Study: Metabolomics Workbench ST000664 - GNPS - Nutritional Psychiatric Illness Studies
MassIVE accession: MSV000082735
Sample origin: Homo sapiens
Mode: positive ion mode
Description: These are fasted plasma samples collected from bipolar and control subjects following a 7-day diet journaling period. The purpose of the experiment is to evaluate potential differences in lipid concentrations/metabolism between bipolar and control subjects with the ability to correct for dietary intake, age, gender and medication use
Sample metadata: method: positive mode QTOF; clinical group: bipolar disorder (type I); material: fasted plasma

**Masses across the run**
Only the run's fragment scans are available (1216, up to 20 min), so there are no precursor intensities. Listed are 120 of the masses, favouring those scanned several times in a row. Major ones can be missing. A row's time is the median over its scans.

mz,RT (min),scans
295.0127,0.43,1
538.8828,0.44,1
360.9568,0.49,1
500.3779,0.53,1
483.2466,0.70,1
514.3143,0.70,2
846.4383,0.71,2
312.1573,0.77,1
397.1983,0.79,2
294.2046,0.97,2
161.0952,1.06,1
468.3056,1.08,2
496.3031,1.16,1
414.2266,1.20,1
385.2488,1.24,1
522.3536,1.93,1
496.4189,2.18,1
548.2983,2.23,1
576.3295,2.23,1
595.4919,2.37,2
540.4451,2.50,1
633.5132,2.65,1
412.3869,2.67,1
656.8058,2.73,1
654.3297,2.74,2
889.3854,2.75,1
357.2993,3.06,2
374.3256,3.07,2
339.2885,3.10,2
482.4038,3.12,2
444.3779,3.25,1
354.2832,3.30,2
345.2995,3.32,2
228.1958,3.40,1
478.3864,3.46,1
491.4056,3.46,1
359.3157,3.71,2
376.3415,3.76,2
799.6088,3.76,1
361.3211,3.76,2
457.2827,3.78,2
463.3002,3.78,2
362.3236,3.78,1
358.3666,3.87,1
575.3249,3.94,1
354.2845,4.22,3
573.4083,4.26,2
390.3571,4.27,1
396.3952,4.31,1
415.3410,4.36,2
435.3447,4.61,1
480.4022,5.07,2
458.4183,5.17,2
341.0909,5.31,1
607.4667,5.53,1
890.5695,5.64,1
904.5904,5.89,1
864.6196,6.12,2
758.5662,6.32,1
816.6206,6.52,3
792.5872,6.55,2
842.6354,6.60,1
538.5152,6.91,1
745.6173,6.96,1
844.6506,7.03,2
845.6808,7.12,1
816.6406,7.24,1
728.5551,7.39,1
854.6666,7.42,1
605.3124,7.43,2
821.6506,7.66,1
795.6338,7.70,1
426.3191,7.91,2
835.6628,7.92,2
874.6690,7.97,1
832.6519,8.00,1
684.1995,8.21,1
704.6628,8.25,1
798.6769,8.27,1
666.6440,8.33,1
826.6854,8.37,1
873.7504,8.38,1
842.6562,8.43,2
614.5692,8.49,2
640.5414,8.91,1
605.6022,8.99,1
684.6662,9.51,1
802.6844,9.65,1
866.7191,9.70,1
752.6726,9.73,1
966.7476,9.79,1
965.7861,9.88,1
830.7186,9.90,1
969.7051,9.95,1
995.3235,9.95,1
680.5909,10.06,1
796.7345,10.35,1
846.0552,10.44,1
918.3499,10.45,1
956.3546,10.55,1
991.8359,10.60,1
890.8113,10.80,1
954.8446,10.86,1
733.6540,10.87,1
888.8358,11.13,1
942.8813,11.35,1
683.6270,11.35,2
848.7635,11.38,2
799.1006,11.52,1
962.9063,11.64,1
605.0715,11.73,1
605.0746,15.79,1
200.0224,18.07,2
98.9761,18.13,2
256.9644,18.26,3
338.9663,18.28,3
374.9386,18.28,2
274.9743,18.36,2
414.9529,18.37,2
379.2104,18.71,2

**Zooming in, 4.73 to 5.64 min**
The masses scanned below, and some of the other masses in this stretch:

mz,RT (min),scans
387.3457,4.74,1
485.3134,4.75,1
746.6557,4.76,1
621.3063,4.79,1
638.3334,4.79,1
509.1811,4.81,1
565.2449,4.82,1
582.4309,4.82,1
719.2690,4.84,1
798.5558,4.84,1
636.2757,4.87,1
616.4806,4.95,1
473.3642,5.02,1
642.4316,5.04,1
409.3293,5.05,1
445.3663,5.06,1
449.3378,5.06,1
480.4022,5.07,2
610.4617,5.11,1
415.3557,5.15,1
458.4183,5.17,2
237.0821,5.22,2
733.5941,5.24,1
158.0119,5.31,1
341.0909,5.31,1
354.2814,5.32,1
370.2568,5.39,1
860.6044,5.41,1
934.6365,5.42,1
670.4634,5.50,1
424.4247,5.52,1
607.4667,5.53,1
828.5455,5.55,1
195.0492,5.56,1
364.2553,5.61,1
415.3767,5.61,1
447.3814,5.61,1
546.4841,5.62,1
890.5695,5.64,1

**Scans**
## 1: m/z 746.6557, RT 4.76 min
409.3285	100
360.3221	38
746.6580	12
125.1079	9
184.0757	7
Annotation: Candidate ion formulas, none certain: C42H88N3O7+, score 0.08. Small ions: 125.1079 C7H13N2+.

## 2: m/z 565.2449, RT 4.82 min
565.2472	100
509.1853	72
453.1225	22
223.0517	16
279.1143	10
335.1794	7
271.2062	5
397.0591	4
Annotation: Ion formula probably C29H43O7P2+. Confidence 0.58.
Fragment ions:
  223.0517 = C11H12O3P+
  271.2062 = C19H27O+
  397.0591 = C17H19O7P2+
  453.1225 = C21H27O7P2+
  509.1853 = C25H35O7P2+ (loss of C4H8)
  565.2472 = precursor

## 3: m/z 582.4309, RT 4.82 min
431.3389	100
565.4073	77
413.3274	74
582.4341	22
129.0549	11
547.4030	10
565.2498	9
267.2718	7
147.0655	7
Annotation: Ion formula probably C33H60NO7+. Confidence 0.64.
Fragment ions:
  129.0549 = C6H9O3+
  147.0655 = C6H11O4+
  413.3274 = C24H45O5+
  431.3389 = C24H47O6+
  547.4030 = C33H55O6+ (loss of H2O + NH3)
  565.4073 = C33H57O7+ (loss of NH3)
  582.4341 = precursor

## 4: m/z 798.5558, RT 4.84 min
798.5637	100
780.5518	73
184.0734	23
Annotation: Tentatively the lipid PC 36:4;O (C44H80NO9P, [M+H]+). Confidence 0.59.
Fragment ions:
  184.0734 = C5H15NO4P+
  780.5518 = C44H79NO8P+ (loss of H2O)
  798.5637 = precursor

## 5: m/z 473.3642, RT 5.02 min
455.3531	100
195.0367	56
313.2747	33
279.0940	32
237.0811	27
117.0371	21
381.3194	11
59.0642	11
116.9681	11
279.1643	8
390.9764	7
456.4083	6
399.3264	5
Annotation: Ion formula probably C30H49O4+. This scan alone may not settle the call.

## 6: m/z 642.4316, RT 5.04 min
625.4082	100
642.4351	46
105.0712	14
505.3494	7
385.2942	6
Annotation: Ion formula probably C38H60NO7+. Confidence 0.51.
Fragment ions:
  105.0712 = C8H9+
  385.2942 = C22H41O5+
  505.3494 = C30H49O6+
  625.4082 = C38H57O7+ (loss of NH3)
  642.4351 = precursor
Chance of each structure for C38H56O7 [M+NH4]+:
  CCCCCCCCCCCCCCCC(=O)OCC(O)C1OC(c2ccc(C)cc2)OC2COC(c3ccc(C)cc3)OC21 (in silico) (10%)
  something else (90%)

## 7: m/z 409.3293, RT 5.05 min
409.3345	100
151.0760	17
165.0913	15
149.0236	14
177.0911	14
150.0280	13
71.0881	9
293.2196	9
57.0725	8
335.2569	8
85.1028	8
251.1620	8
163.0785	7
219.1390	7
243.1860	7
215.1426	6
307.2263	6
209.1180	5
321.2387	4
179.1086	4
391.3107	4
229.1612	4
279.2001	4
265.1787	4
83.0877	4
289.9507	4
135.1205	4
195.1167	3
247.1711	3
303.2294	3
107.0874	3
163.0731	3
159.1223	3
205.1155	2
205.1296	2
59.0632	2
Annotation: Ion formula probably C25H45O4+. This scan alone may not settle the call.

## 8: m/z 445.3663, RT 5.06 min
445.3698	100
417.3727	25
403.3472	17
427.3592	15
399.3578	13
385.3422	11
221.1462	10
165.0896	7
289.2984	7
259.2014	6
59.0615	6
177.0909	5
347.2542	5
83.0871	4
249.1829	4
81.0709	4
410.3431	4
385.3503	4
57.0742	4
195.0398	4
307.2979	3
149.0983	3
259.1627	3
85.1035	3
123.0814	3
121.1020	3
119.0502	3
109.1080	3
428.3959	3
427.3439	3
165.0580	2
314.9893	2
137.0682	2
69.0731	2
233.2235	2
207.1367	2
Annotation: Ion formula probably C29H49O3+.

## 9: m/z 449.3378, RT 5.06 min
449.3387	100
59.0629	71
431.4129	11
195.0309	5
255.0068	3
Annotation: Ion formula probably C29H46NaO2+. Another ion of the same compound would help confirm this.

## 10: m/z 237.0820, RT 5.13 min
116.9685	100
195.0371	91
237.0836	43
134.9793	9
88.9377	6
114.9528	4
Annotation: Reads as inorganic or metal-containing ion. Confidence 0.93.

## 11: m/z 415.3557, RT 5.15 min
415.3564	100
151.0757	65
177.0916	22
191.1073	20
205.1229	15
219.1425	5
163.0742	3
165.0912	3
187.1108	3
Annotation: Ion formula C28H47O2+; adduct and structure open. Confidence 0.99.
Fragment ions:
  151.0757 = C9H11O2+
  165.0912 = C10H13O2+
  177.0916 = C11H13O2+
  187.1108 = C13H15O+
  191.1073 = C12H15O2+
  205.1229 = C13H17O2+
  415.3564 = precursor

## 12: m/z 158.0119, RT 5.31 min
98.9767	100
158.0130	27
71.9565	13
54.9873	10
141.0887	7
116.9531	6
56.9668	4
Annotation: Reads as inorganic or metal-containing ion. Confidence 0.80.

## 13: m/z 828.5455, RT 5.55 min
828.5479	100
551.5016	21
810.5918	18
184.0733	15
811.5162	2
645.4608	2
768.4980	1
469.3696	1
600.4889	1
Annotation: phosphatidylcholine; PC 40:9; C48H78NO8P; [M+H]+. Only the total of carbons and double bonds is known.
Fragment ions:
  184.0733 = C5H15NO4P+
  551.5016 = C35H67O4+
  768.4980 = C45H71NO7P+ (loss of C3H8O)
  828.5479 = precursor

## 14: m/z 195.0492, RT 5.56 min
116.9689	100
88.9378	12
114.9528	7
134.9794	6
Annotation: Reads as inorganic or metal-containing ion. Confidence 0.80.

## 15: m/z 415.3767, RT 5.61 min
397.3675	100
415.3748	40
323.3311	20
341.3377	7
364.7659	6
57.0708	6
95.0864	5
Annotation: Ion formula C25H51O4+; adduct and structure open. Confidence 1.00. Class: Glycerolipids.
Fragment ions:
  57.0708 = C4H9+
  95.0864 = C7H11+
  323.3311 = C22H43O+ (loss of C3H8O3)
  397.3675 = C25H49O3+ (loss of H2O)
  415.3748 = precursor

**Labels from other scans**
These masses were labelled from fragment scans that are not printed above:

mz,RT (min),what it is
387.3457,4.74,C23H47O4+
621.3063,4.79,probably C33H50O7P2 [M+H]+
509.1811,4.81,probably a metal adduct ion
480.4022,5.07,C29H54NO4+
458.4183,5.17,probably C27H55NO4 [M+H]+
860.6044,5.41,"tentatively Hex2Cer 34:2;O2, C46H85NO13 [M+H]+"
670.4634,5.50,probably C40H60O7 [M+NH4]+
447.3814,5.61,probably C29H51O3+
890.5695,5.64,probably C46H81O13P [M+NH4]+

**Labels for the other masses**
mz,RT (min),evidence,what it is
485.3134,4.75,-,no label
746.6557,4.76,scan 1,no label
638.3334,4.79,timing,probably [M+NH4]+ of the molecule that gives 621.3063 (C33H50O7P2)
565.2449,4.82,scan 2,tentatively C29H43O7P2+
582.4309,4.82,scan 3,tentatively C33H60NO7+
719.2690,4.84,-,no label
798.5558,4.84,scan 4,"tentatively PC 36:4;O, C44H80NO9P [M+H]+"
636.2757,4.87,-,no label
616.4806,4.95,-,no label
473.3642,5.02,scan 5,tentatively C30H49O4+
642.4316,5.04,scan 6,tentatively C38H60NO7+
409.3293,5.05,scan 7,tentatively C25H45O4+
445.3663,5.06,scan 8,tentatively C29H49O3+
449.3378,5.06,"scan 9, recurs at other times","tentatively C29H46NaO2+ (perhaps background, or a peak's tail)"
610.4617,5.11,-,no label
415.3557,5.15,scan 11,C28H47O2+
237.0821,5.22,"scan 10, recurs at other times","probably an inorganic or metal-containing ion (perhaps background, or a peak's tail)"
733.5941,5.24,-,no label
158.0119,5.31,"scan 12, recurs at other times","probably an inorganic or metal-containing ion (perhaps background, or a peak's tail)"
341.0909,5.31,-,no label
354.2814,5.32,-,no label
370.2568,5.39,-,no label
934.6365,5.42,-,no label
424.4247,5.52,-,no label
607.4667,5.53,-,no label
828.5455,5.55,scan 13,"PC 40:9, C48H78NO8P [M+H]+"
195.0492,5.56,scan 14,probably an inorganic or metal-containing ion
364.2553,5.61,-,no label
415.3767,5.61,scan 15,C25H51O4+
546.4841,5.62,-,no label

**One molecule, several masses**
- At 4.79 min, 2 masses probably come from one molecule, C33H50O7P2: 621.3063 [M+H]+ and 638.3334 [M+NH4]+.